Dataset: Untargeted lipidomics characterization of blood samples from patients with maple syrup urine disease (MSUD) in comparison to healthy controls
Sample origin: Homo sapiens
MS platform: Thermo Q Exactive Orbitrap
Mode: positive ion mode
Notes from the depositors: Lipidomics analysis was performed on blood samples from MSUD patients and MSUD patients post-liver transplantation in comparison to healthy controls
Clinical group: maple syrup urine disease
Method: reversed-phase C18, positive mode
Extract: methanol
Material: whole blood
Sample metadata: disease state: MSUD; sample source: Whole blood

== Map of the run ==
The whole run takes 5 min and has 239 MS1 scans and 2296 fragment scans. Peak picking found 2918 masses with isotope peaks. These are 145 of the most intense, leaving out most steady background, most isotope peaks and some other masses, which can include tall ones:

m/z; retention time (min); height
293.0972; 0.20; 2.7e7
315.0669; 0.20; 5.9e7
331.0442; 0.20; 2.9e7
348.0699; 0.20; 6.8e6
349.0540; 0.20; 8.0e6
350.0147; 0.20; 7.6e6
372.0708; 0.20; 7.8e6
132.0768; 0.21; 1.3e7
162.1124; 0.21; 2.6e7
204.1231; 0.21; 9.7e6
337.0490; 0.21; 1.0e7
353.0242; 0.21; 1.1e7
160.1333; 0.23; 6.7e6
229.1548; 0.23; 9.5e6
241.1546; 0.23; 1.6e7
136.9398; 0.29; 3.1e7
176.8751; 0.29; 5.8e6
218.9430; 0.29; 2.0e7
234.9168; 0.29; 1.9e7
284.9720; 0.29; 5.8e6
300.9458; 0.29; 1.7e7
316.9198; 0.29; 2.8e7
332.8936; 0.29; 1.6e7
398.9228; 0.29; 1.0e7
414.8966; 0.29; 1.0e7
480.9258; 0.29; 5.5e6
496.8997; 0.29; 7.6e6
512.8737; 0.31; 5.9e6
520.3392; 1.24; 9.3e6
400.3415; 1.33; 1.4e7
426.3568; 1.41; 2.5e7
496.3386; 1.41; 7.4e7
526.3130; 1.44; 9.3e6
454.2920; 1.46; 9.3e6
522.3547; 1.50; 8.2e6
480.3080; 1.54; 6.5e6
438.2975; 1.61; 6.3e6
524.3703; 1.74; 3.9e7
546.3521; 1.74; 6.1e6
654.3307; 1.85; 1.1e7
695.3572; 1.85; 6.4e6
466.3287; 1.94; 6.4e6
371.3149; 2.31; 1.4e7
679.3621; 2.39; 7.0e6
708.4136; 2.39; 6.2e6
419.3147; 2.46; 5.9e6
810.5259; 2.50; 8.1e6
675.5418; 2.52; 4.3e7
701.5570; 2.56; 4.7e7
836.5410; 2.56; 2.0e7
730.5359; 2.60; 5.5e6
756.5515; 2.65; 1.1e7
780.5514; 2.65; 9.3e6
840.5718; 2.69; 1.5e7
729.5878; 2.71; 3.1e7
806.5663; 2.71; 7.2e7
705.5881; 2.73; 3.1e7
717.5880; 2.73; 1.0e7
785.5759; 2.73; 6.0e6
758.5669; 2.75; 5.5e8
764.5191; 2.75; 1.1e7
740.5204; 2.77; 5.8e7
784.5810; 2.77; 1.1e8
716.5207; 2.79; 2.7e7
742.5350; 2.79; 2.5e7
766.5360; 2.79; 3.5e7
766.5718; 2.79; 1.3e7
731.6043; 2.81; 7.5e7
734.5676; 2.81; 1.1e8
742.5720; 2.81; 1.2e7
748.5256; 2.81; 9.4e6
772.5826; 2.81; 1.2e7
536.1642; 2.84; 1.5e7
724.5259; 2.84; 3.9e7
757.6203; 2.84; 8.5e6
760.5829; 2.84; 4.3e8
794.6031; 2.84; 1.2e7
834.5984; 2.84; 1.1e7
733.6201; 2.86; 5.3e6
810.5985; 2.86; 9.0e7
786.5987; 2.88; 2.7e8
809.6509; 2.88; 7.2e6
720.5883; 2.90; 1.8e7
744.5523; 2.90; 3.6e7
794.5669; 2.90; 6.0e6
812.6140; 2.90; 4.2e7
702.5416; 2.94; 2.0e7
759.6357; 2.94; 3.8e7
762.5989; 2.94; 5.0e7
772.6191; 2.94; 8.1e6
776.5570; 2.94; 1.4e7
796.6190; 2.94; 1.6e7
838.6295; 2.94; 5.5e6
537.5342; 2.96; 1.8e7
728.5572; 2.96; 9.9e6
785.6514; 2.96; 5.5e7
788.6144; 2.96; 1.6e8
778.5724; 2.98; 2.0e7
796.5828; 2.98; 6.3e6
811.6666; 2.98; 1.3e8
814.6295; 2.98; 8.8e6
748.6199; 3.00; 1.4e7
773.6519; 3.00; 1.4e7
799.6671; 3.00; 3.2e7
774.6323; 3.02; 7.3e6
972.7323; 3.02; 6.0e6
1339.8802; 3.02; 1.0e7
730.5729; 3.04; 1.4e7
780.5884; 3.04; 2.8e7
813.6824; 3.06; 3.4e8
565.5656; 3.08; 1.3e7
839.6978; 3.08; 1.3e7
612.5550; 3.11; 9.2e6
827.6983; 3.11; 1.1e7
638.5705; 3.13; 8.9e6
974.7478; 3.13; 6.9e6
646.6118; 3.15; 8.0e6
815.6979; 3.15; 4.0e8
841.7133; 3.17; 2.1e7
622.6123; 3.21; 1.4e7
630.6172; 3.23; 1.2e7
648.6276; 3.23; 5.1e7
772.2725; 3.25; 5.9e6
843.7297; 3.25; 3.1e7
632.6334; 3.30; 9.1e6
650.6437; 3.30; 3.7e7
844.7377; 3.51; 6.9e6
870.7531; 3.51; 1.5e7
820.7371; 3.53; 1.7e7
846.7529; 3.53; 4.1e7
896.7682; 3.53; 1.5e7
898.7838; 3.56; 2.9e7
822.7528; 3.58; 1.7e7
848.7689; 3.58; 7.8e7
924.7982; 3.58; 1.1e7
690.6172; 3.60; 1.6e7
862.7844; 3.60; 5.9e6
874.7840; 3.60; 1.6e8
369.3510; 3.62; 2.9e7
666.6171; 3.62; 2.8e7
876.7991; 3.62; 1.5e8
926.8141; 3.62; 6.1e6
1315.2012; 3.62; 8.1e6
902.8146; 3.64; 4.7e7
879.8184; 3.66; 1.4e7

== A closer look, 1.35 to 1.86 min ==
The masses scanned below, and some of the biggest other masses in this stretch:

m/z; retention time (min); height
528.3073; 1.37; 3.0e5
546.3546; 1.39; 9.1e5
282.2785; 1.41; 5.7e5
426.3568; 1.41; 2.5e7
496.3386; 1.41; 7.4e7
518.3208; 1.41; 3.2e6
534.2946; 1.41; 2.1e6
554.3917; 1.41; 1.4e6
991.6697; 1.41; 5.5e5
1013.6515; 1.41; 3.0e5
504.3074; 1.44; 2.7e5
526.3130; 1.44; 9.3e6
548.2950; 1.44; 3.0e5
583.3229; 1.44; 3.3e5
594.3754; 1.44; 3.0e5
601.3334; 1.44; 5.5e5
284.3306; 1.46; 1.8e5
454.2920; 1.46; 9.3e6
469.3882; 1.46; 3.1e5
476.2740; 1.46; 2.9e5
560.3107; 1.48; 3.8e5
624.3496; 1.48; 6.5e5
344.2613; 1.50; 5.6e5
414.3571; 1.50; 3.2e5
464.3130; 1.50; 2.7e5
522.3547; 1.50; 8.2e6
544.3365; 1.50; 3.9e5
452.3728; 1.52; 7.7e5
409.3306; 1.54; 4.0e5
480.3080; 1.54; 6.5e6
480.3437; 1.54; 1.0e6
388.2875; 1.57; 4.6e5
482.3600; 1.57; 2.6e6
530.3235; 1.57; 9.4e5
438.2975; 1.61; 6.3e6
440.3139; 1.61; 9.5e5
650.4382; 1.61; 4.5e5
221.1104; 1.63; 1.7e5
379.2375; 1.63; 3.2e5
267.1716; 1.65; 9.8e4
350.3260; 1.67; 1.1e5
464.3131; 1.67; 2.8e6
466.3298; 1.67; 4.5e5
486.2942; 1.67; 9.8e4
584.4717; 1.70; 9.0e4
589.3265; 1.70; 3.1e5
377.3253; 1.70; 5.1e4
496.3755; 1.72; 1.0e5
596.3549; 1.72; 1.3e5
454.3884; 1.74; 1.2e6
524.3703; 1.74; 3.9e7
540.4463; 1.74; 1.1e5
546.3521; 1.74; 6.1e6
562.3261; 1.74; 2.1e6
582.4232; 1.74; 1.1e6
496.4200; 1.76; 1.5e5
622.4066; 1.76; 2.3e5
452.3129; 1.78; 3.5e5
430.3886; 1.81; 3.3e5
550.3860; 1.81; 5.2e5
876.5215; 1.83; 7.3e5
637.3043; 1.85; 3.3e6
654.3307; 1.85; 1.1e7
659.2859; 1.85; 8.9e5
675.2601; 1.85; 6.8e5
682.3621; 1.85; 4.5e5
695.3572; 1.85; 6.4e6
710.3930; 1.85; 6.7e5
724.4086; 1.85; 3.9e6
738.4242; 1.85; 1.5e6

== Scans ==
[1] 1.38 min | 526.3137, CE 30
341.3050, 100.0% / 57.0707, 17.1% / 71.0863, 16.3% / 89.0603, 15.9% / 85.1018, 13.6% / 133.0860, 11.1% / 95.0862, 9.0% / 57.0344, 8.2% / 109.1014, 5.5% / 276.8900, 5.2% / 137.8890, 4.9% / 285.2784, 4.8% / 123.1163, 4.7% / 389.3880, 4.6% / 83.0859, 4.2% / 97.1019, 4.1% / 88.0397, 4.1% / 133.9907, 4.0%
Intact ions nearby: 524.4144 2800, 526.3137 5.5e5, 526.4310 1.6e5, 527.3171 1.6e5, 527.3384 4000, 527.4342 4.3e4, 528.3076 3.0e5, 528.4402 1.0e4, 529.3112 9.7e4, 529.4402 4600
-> Ion formula C24H49NO9P+; adduct and structure open. Likely class: Glycerophospholipids.
Peak formulas, by exact mass:
- 341.3050 C21H41O3+
- 133.0860 C6H13O3+
- 109.1014 C8H13+
- 97.1019 C7H13+
- 95.0862 C7H11+
- 89.0603 C4H9O2+
- 88.0397 C3H6NO2+
- 85.1018 C6H13+
- 83.0859 C6H11+
- 71.0863 C5H11+
- 57.0707 C4H9+
- 57.0344 C3H5O+

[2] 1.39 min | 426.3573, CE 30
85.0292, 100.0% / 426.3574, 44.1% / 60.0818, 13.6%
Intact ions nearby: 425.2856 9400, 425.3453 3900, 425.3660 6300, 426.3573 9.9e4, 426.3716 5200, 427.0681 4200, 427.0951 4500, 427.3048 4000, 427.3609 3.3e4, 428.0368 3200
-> Ion formula C25H48NO4+; adduct and structure open. Likely class: Fatty Acyls.
Peak formulas, by exact mass:
- 426.3574 C25H48NO4+ precursor
- 85.0292 C4H5O2+
- 60.0818 C3H10N+

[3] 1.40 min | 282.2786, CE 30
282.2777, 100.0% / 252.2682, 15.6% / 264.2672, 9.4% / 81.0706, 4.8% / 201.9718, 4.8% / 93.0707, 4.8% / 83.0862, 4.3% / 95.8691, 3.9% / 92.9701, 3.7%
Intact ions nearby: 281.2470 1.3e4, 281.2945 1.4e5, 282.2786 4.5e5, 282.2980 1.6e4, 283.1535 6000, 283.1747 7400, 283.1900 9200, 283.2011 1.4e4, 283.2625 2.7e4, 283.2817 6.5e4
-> Unassigned.

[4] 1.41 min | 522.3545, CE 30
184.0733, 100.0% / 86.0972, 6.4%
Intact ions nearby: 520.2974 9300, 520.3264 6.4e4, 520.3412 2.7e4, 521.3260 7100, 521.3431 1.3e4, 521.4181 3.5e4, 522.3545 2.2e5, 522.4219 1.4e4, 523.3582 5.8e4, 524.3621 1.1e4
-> Ion formula C26H53NO7P+; adduct and structure open. Likely class: Glycerophospholipids.
Peak formulas, by exact mass:
- 184.0733 C5H15NO4P+
- 86.0972 C5H12N+

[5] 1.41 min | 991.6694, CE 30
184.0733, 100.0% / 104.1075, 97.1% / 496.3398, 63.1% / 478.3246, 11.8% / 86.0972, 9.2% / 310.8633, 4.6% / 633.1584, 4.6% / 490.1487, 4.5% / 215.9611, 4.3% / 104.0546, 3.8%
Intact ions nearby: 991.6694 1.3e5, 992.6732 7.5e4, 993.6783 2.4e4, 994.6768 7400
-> Ion formula C48H101N2O14P2+; adduct and structure open. Likely class: Glycerophospholipids.
Peak formulas, by exact mass:
- 215.9611 C6H4NO4P2+
- 184.0733 C5H15NO4P+
- 104.1075 C5H14NO+
- 86.0972 C5H12N+

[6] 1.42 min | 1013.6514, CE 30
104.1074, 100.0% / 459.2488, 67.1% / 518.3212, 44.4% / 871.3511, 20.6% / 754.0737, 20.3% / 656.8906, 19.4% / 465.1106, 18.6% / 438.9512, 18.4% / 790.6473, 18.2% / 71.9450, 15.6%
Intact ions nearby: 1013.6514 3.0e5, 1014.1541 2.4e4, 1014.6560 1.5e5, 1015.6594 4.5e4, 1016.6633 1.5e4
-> Ion formula C48H100N2NaO14P2+; adduct and structure open. Likely class: Glycerophospholipids.
Peak formulas, by exact mass:
- 104.1074 C5H14NO+

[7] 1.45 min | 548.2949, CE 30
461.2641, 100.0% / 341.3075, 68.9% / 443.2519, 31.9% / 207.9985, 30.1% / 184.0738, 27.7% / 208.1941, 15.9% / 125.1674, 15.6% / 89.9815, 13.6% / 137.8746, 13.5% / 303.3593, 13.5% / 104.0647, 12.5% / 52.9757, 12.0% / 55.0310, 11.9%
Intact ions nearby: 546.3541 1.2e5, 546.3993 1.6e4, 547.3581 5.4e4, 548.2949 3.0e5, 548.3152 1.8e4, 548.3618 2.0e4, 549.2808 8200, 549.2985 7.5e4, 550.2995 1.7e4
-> Ion formula C24H48NNaO9P+; adduct and structure open.

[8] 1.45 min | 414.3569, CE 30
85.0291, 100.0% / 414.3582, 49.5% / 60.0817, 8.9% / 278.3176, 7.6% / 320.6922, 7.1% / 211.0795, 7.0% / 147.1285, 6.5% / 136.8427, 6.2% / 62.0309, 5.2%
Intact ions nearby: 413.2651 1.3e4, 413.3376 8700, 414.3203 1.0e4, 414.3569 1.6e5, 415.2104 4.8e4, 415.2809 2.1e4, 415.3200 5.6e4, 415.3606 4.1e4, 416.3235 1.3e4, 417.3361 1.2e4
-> Ion formula C24H48NO4+; adduct and structure open. Likely class: Fatty Acyls.
Peak formulas, by exact mass:
- 414.3582 C24H48NO4+ precursor
- 85.0291 C4H5O2+
- 60.0817 C3H10N+

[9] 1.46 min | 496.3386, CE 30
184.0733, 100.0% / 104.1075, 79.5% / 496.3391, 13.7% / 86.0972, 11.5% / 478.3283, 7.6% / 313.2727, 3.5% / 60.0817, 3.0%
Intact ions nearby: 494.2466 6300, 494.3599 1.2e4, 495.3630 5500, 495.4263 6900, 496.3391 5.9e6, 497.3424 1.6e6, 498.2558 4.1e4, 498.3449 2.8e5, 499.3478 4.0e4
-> Level 3: LPC 16:0 | C24H50NO7P | [M+H]+.
Peak formulas, by exact mass:
- 496.3391 C24H51NO7P+ precursor
- 184.0733 C5H15NO4P+
- 104.1075 C5H14NO+
- 86.0972 C5H12N+

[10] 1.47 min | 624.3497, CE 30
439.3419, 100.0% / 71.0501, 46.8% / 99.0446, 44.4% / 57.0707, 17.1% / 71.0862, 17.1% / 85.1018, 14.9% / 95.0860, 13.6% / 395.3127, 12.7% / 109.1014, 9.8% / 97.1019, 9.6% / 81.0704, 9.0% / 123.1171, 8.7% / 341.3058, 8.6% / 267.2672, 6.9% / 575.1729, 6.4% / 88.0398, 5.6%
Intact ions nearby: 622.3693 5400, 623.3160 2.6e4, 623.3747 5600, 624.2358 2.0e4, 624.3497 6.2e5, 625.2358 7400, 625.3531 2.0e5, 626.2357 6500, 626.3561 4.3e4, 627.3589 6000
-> Ion formula C29H55NO11P+; adduct and structure open. Likely class: Glycerophospholipids.
Peak formulas, by exact mass:
- 439.3419 C26H47O5+
- 341.3058 C21H41O3+
- 123.1171 C9H15+
- 109.1014 C8H13+
- 99.0446 C5H7O2+
- 97.1019 C7H13+
- 95.0860 C7H11+
- 88.0398 C3H6NO2+
- 85.1018 C6H13+
- 81.0704 C6H9+
- 71.0862 C5H11+
- 71.0501 C4H7O+
- 57.0707 C4H9+

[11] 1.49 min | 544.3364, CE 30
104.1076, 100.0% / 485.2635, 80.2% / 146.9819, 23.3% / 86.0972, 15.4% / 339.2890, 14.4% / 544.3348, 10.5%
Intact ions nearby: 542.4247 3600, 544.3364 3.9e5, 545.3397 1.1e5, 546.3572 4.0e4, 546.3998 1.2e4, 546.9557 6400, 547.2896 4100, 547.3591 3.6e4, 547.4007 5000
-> Comes out with scan 4, and together they fit one molecule, C26H52NO7P, as [M+H]+ there and [M+Na]+ here. LPC 18:1, C26H52NO7P, [M+Na]+ (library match). (lysophosphatidylcholine).
Peak formulas, by exact mass:
- 544.3348 C26H52NNaO7P+ precursor
- 485.2635 C23H43NaO7P+ (loss of C3H9N)
- 339.2890 C19H40NaO3+
- 146.9819 C2H5NaO4P+
- 104.1076 C5H14NO+
- 86.0972 C5H12N+

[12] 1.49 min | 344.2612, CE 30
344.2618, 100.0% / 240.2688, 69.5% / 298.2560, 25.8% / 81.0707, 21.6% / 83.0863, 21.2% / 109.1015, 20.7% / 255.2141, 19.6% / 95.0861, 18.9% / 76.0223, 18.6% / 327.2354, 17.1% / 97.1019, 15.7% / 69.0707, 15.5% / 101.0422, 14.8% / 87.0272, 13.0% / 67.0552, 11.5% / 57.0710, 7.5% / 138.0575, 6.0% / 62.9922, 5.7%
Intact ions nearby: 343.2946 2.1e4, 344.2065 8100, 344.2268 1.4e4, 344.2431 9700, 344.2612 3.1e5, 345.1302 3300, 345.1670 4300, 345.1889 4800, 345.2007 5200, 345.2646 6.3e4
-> Ion C19H38NO2S+, likely [M+H]+ of C19H37NO2S; structure open. Likely class: Carboxylic acids and derivatives.
Possible structures for C19H37NO2S [M+H]+ (probability):
- CCCCCCCCCCCCCCCC1NC(C(=O)O)CS1 (in silico): 0.21
- not listed: 0.79
Peak formulas, by exact mass:
- 344.2618 C19H38NO2S+ precursor
- 327.2354 C19H35O2S+ (loss of NH3)
- 298.2560 C18H36NS+ (loss of CH2O2)
- 255.2141 C16H31S+ (loss of C3H7NO2)
- 240.2688 C16H34N+
- 109.1015 C8H13+
- 101.0422 C5H9S+
- 97.1019 C7H13+
- 95.0861 C7H11+
- 87.0272 C4H7S+
- 83.0863 C6H11+
- 81.0707 C6H9+
- 76.0223 C2H6NS+
- 69.0707 C5H9+
- 67.0552 C5H7+
- 57.0710 C4H9+

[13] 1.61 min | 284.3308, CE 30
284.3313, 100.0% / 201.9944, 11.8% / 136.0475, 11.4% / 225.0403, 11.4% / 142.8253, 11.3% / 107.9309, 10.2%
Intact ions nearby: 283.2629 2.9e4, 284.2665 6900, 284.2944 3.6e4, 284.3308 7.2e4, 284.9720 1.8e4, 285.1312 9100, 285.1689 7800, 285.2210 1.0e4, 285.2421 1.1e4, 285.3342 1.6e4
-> Tentative composition C19H42N+. The spectrum may be mixed.

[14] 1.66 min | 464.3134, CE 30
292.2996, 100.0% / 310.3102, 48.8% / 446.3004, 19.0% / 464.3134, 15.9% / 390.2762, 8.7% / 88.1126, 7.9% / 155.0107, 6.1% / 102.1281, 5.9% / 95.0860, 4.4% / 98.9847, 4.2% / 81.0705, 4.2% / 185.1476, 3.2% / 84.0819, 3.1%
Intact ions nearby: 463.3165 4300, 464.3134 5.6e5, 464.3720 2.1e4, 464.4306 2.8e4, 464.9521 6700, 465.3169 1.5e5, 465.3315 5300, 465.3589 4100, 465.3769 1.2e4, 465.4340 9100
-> [M+H]+ of C23H46NO6P. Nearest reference: LPE O-18:2; the fit is partial. Belongs to ether lysophosphatidylethanolamine.
Peak formulas, by exact mass:
- 464.3134 C23H47NO6P+ precursor
- 310.3102 C20H40NO+
- 292.2996 C20H38N+
- 155.0107 C3H8O5P+
- 98.9847 H4O4P+
- 95.0860 C7H11+
- 84.0819 C5H10N+
- 81.0705 C6H9+

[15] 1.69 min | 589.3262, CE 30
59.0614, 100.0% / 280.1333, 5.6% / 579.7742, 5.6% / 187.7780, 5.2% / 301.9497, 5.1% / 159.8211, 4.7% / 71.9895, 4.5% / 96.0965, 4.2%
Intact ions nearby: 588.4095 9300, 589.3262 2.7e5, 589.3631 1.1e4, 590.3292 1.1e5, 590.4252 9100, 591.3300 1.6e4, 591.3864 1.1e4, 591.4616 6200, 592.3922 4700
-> Candidate ion formulas, none certain: C35H45N2O6+, score 0.13.

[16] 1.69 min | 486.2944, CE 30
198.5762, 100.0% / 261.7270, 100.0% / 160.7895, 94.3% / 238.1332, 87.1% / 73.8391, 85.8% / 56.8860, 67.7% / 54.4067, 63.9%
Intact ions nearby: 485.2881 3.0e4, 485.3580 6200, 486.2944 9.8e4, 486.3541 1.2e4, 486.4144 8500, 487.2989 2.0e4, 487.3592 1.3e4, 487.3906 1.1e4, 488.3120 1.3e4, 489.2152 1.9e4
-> Elutes with scan 14, and together they fit one molecule, C23H46NO6P, as [M+H]+ there and [M+Na]+ here. So this ion is probably C23H46NNaO6P+.

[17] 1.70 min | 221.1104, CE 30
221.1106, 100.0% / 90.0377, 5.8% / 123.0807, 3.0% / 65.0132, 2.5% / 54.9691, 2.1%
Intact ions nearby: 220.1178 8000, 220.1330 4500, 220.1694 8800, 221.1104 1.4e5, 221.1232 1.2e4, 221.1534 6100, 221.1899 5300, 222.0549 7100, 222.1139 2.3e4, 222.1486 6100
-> Likely Xylazine, Cc1cccc(C)c1NC1=NCCCS1 (C12H16N2S, [M+H]+). Likely class: Benzene and substituted derivatives.
Possible structures for C12H16N2S [M+H]+ (probability):
- Xylazine, Cc1cccc(C)c1NC1=NCCCS1: 0.71
- not listed: 0.29
Peak formulas, by exact mass:
- 221.1106 C12H17N2S+ precursor
- 90.0377 C3H8NS+
- 65.0132 C3HN2+

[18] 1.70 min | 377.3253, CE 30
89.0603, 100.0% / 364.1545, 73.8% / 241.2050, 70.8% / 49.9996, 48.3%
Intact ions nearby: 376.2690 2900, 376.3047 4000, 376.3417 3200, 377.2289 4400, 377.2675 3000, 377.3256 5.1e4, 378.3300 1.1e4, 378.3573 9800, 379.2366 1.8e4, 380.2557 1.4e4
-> Ion formula C21H45O5+; adduct and structure open. A better scan would help confirm this.
Possible structures for C21H44O5 [M+H]+ (probability):
- 2-[2-[2-(2-tridecoxyethoxy)ethoxy]ethoxy]ethanol, CCCCCCCCCCCCCOCCOCCOCCOCCO: 0.28
- 2-[2-[2-[2-(11-methyldodecoxy)ethoxy]ethoxy]ethoxy]ethanol, CC(C)CCCCCCCCCCOCCOCCOCCOCCO: 0.08
- 2-[2-[2-(2-tridecan-6-yloxyethoxy)ethoxy]ethoxy]ethanol, CCCCCCCC(CCCCC)OCCOCCOCCOCCO: 0.05
- 2-[2-(2-hydroxyethoxy)ethoxy]-1-pentadecoxyethanol, CCCCCCCCCCCCCCCOC(O)COCCOCCO: 0.04
- 3-(2-methoxy-3-tetradecoxypropoxy)propane-1,2-diol, CCCCCCCCCCCCCCOCC(COCC(O)CO)OC: 0.03
- not listed: 0.52

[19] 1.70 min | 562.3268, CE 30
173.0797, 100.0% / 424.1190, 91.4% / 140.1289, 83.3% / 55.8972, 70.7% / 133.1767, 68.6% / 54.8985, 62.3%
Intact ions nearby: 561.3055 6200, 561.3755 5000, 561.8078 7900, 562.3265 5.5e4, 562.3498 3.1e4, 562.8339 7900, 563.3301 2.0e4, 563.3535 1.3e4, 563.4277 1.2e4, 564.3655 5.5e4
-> Ion formula C26H54KNO7P+; adduct and structure open. This ion alone may not settle the call. Much of the strong signal is not assigned to this ion.

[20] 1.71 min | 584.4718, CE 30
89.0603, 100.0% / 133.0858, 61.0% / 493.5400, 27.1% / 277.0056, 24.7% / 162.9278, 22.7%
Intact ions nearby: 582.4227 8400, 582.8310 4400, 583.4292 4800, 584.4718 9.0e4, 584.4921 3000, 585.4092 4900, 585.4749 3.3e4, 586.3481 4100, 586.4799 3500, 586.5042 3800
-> [M+NH4]+ of C30H62O9; a weak lead is CCCCCCCCCCCCCCOCCOCCOCCOCCOCCOCCOCCOCCO or something close to it.
Possible structures for C30H62O9 [M+NH4]+ (probability):
- CCCCCCCCCCCCCCOCCOCCOCCOCCOCCOCCOCCOCCO: 0.42
- CCCCCCCCOCCOCCOCCOCCOCCOCCOCCOCCOCCCCCC: 0.06
- CCCCCCCOCCOCCOCCOCCOCCOCCOCCOCCOCCCCCCC: 0.06
- not listed: 0.46
Peak formulas, by exact mass:
- 133.0858 C6H13O3+
- 89.0603 C4H9O2+

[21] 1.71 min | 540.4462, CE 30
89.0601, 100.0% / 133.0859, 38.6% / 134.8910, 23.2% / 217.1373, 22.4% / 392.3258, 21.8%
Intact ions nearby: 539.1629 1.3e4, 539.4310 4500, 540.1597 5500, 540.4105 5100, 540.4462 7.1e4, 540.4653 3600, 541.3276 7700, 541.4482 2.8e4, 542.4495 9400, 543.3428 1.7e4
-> Tentative composition C28H62NO8+.
Possible structures for C28H58O8 [M+NH4]+ (probability):
- CCCCCCCCCCCCCCOCCOCCOCCOCCOCCOCCOCCO: 0.35
- not listed: 0.65

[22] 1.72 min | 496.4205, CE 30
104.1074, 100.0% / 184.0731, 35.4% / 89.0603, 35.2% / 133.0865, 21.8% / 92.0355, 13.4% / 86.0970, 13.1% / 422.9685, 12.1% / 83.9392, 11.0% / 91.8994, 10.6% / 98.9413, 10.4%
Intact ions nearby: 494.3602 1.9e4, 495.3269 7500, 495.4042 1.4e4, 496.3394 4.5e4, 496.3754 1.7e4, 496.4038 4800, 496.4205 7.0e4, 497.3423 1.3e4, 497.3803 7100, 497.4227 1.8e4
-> Unknown.

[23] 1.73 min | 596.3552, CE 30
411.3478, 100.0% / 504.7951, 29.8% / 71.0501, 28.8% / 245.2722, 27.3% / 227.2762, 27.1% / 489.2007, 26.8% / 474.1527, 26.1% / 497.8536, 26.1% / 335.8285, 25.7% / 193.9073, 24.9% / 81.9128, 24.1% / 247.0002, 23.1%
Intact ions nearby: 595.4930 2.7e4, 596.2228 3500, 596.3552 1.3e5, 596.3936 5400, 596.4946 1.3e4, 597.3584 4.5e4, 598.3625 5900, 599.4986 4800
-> Tentative composition C28H55NO10P+. Much of the strong signal is not assigned to this ion.

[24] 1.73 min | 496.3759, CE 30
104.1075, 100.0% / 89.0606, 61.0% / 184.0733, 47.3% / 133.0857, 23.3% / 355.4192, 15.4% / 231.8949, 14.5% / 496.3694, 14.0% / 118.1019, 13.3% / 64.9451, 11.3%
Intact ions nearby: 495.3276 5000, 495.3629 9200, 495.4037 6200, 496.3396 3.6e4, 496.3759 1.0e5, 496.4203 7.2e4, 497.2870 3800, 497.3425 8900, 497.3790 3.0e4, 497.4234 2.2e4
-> A weak lead: LPC O-17:0, C25H54NO6P, [M+H]+. The spectrum may be mixed.
Peak formulas, by exact mass:
- 184.0733 C5H15NO4P+
- 104.1075 C5H14NO+

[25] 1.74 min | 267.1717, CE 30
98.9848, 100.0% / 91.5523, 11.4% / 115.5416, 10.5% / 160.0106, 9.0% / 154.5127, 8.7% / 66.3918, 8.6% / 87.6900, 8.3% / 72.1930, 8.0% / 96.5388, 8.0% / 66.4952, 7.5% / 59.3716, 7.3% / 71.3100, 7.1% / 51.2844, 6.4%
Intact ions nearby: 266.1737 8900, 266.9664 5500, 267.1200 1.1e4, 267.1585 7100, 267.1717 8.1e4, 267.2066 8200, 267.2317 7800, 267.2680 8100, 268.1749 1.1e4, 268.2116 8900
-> Ion formula C12H28O4P+; adduct and structure open. Likely class: Organic phosphoric acids and derivatives. A better scan would help confirm this.
Possible structures for C12H27O4P [M+H]+ (probability):
- Tributyl phosphate, CCCCOP(=O)(OCCCC)OCCCC: 0.31
- Triisobutyl phosphate, CC(C)COP(=O)(OCC(C)C)OCC(C)C: 0.05
- not listed: 0.64
Peak formulas, by exact mass:
- 98.9848 H4O4P+

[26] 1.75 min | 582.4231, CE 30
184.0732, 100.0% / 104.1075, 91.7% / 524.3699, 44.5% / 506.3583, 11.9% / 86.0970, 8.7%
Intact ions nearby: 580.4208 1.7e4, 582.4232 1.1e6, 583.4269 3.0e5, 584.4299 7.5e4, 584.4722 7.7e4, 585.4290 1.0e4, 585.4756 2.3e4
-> Unassigned.

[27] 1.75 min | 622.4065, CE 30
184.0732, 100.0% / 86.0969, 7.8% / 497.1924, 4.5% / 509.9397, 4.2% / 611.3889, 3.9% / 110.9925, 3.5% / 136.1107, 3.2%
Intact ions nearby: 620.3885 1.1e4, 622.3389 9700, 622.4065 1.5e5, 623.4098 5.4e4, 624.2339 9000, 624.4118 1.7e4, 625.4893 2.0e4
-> Probably PC 23:1;O, C31H60NO9P, as [M+H]+.
Peak formulas, by exact mass:
- 184.0732 C5H15NO4P+
- 86.0969 C5H12N+

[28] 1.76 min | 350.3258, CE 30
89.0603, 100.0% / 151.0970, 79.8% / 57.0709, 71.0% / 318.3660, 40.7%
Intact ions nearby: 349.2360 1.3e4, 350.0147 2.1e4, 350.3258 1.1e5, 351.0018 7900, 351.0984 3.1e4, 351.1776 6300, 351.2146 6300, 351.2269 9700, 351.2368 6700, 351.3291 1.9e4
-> [M+NH4]+ of C19H40O4; a weak lead is 2-[2-(2-tridecoxyethoxy)ethoxy]ethanol, CCCCCCCCCCCCCOCCOCCOCCO or something close to it. Likely class: Organooxygen compounds.
Peak formulas, by exact mass:
- 151.0970 C6H15O4+
- 57.0709 C4H9+

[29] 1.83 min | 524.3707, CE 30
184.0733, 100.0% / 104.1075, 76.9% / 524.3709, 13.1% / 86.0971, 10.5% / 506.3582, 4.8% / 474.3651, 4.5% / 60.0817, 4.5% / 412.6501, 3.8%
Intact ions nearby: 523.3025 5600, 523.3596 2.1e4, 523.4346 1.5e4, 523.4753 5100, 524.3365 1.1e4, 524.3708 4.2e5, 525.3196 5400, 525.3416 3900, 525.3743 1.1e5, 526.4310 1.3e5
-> Elutes with scan 19, and the two masses fit one molecule, C26H54NO7P, as [M+K]+ there and [M+H]+ here. Lipid: LPC 18:0 (C26H54NO7P, [M+H]+).
Peak formulas, by exact mass:
- 524.3709 C26H55NO7P+ precursor
- 184.0733 C5H15NO4P+
- 104.1075 C5H14NO+
- 86.0971 C5H12N+
- 60.0817 C3H10N+

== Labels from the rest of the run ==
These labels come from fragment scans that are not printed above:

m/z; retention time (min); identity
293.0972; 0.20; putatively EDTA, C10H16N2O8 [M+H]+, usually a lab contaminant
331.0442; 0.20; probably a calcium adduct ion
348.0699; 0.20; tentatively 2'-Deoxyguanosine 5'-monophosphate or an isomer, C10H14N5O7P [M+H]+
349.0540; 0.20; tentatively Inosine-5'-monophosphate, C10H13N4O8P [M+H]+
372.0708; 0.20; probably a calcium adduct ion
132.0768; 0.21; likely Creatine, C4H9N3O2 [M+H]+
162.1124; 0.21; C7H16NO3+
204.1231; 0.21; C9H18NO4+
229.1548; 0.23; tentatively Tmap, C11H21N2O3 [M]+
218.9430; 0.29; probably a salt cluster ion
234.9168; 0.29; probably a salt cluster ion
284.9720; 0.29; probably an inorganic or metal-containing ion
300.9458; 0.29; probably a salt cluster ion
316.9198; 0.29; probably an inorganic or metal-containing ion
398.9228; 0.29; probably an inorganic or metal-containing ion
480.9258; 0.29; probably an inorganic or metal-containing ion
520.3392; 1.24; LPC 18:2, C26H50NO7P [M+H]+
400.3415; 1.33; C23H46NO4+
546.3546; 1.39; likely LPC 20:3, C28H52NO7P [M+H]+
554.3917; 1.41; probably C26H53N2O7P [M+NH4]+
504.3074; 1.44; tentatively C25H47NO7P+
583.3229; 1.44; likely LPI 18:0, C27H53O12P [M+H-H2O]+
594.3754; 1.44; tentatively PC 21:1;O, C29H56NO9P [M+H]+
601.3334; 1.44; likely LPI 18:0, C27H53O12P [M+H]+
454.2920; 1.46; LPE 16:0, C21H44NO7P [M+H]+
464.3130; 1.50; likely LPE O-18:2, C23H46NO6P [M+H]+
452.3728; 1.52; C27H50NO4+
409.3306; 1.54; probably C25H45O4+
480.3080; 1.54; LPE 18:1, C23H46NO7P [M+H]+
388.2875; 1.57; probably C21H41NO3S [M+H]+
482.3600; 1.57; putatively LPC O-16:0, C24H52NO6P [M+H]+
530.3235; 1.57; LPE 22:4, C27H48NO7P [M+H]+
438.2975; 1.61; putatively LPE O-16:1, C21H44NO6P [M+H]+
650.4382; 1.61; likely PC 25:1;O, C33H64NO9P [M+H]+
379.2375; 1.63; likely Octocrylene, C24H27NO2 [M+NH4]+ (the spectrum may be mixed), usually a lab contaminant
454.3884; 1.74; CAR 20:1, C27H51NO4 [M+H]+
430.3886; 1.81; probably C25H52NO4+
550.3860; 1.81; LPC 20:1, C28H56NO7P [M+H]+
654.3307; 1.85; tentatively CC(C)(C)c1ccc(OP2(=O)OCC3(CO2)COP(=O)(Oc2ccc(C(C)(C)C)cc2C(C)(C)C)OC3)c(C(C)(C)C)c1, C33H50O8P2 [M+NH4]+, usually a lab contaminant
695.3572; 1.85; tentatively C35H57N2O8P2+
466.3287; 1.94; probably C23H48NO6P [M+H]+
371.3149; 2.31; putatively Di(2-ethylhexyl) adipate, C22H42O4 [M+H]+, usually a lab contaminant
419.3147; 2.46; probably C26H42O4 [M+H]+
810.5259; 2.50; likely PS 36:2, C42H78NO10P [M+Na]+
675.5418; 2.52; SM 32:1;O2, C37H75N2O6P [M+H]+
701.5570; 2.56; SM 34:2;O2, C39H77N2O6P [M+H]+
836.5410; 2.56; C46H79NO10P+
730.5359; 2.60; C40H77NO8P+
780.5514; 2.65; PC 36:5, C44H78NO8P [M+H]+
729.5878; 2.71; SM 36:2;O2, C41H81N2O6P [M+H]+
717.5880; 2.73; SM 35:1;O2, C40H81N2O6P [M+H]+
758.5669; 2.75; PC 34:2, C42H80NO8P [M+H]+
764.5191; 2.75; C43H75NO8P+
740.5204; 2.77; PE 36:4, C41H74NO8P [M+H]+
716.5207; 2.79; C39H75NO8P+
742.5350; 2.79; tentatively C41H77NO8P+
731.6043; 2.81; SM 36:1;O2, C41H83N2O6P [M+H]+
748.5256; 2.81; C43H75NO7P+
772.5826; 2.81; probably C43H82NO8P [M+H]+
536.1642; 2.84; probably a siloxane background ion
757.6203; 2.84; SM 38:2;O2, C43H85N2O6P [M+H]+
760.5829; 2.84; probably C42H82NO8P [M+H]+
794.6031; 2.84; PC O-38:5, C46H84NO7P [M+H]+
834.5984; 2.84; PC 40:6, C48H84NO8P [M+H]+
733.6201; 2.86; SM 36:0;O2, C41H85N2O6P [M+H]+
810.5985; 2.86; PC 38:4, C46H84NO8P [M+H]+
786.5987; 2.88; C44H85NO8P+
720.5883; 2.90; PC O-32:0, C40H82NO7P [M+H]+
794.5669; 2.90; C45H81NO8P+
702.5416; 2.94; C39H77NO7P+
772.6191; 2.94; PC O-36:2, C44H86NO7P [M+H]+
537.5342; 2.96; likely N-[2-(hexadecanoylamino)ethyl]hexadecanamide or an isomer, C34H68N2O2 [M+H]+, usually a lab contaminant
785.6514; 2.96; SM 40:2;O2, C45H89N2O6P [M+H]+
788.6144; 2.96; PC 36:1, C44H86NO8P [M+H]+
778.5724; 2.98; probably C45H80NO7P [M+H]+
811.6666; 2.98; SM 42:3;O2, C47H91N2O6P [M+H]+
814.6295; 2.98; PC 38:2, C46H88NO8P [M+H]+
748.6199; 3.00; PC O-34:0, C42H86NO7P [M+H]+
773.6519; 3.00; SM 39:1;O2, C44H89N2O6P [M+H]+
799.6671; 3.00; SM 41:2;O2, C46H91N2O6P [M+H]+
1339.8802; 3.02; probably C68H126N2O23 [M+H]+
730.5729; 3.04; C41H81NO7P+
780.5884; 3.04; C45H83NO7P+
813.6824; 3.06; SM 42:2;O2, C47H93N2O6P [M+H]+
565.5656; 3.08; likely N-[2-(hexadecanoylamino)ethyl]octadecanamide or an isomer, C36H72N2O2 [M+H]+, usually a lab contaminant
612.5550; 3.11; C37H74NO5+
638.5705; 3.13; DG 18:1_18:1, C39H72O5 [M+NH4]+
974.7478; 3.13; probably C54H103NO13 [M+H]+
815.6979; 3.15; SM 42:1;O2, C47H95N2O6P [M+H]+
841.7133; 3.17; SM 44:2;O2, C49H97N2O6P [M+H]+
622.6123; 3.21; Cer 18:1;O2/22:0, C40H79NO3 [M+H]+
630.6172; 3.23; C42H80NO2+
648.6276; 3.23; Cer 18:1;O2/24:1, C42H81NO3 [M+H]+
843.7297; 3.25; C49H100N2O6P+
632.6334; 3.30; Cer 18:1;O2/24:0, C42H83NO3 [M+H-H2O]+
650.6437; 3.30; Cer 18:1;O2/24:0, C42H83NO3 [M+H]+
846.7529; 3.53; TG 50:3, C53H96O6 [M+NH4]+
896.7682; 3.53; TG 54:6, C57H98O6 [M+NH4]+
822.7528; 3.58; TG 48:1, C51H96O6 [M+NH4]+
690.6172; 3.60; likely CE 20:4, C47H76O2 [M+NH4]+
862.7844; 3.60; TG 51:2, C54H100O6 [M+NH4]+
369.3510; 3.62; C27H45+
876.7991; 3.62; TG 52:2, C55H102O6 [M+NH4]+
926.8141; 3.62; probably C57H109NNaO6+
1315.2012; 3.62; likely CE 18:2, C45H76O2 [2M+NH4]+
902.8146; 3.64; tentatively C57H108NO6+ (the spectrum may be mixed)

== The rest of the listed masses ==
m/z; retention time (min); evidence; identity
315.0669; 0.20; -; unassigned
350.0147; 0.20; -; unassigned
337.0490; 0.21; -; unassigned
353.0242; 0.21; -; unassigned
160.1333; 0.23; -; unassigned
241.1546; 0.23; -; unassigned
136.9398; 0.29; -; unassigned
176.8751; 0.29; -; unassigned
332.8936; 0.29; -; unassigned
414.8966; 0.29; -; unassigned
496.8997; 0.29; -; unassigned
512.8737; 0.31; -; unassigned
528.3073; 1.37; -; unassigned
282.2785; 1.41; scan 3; unassigned
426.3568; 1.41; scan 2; C25H48NO4+
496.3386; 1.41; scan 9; LPC 16:0, C24H50NO7P [M+H]+
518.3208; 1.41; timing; probably [M+Na]+ of the molecule that gives 496.3386 (LPC 16:0)
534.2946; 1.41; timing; probably [M+K]+ of the molecule that gives 496.3386 (LPC 16:0)
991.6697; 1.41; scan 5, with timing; probably [2M+H]+ of the molecule that gives 496.3386 (LPC 16:0)
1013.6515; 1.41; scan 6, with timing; probably [2M+Na]+ of the molecule that gives 496.3386 (LPC 16:0)
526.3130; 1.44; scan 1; C24H49NO9P+
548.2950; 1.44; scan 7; probably C24H48NNaO9P+
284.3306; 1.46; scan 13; tentatively C19H42N+ (the spectrum may be mixed)
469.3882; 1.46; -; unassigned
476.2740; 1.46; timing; probably [M+Na]+ of the molecule that gives 454.2920 (LPE 16:0)
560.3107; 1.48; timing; probably [M+K]+ of the molecule that gives 544.3365 (putatively LPC 18:1)
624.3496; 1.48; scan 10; C29H55NO11P+
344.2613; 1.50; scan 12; probably C19H37NO2S [M+H]+
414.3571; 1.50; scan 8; C24H48NO4+
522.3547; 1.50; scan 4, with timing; probably [M+H]+ of the molecule that gives 544.3365 (putatively LPC 18:1)
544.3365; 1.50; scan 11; putatively LPC 18:1, C26H52NO7P [M+Na]+
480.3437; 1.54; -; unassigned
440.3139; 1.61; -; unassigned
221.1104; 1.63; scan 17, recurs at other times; likely Xylazine, C12H16N2S [M+H]+ (perhaps background, or a peak's tail)
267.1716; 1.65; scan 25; probably C12H28O4P+
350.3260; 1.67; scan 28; tentatively 2-[2-(2-tridecoxyethoxy)ethoxy]ethanol or an isomer, C19H40O4 [M+NH4]+, usually a lab contaminant
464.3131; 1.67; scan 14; tentatively LPE O-18:2 or an isomer, C23H46NO6P [M+H]+
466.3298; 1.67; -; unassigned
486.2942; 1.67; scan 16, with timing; probably [M+Na]+ of the molecule that gives 464.3131 (tentatively LPE O-18:2 or an isomer)
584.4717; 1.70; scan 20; tentatively CCCCCCCCCCCCCCOCCOCCOCCOCCOCCOCCOCCOCCO or an isomer, C30H62O9 [M+NH4]+, usually a lab contaminant
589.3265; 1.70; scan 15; unassigned
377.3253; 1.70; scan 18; probably C21H45O5+
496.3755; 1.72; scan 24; tentatively LPC O-17:0, C25H54NO6P [M+H]+ (the spectrum may be mixed)
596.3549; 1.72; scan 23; tentatively C28H55NO10P+ (the spectrum may be mixed)
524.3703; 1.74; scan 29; LPC 18:0, C26H54NO7P [M+H]+
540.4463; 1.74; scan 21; tentatively C28H62NO8+
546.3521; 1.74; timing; probably [M+Na]+ of the molecule that gives 524.3703 (LPC 18:0)
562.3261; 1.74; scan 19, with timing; probably [M+K]+ of the molecule that gives 524.3703 (LPC 18:0)
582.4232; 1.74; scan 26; unassigned
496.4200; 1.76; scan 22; unassigned
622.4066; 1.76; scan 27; likely PC 23:1;O, C31H60NO9P [M+H]+
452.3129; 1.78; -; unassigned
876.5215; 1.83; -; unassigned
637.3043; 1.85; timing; probably [M+H]+ of the molecule that gives 654.3307 (C33H50O8P2), usually a lab contaminant
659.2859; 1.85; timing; probably [M+Na]+ of the molecule that gives 654.3307 (C33H50O8P2), usually a lab contaminant
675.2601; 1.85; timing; probably [M+K]+ of the molecule that gives 654.3307 (C33H50O8P2), usually a lab contaminant
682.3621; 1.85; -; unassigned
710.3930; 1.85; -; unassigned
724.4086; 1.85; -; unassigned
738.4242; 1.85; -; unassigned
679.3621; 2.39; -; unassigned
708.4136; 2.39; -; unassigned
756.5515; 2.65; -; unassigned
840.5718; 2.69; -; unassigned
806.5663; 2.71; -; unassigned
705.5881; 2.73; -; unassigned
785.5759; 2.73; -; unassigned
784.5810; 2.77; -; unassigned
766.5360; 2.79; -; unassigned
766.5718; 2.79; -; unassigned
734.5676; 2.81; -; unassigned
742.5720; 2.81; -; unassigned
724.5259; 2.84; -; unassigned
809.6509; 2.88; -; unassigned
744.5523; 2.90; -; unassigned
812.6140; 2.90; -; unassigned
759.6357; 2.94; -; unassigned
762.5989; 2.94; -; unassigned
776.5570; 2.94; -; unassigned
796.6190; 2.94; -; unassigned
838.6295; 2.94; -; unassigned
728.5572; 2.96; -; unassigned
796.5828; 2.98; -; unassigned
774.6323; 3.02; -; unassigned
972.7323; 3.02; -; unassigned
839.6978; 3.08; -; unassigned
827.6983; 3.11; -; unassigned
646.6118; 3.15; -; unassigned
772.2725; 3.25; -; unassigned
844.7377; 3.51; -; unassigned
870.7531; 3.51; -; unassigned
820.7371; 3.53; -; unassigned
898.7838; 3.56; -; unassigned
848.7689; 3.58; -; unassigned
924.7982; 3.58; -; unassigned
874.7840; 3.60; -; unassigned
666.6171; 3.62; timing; probably [M+NH4]+ of the molecule that gives 1315.2012 (likely CE 18:2)
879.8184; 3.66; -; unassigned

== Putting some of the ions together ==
- At 1.41 min, 5 masses probably come from one molecule, LPC 16:0 (C24H50NO7P): 496.3386 [M+H]+, 518.3208 [M+Na]+, 534.2946 [M+K]+, 991.6697 [2M+H]+ and 1013.6515 [2M+Na]+.
- At 1.46 min, 2 masses probably come from one molecule, LPE 16:0 (C21H44NO7P): 454.2920 [M+H]+ and 476.2740 [M+Na]+.
- At 1.50 min, 3 masses probably come from one molecule, putatively LPC 18:1 (C26H52NO7P): 544.3365 [M+Na]+, 522.3547 [M+H]+ and 560.3107 [M+K]+.
- At 1.67 min, 2 masses probably come from one molecule, tentatively LPE O-18:2 or an isomer (C23H46NO6P): 464.3131 [M+H]+ and 486.2942 [M+Na]+.
- At 1.74 min, 3 masses probably come from one molecule, LPC 18:0 (C26H54NO7P): 524.3703 [M+H]+, 546.3521 [M+Na]+ and 562.3261 [M+K]+.
- At 1.85 min, 4 masses probably come from one molecule, tentatively CC(C)(C)c1ccc(OP2(=O)OCC3(CO2)COP(=O)(Oc2ccc(C(C)(C)C)cc2C(C)(C)C)OC3)c(C(C)(C)C)c1 (C33H50O8P2), usually a lab contaminant: 654.3307 [M+NH4]+, 637.3043 [M+H]+, 659.2859 [M+Na]+ and 675.2601 [M+K]+.
- At 3.62 min, 2 masses probably come from one molecule, likely CE 18:2 (C45H76O2): 1315.2012 [2M+NH4]+ and 666.6171 [M+NH4]+.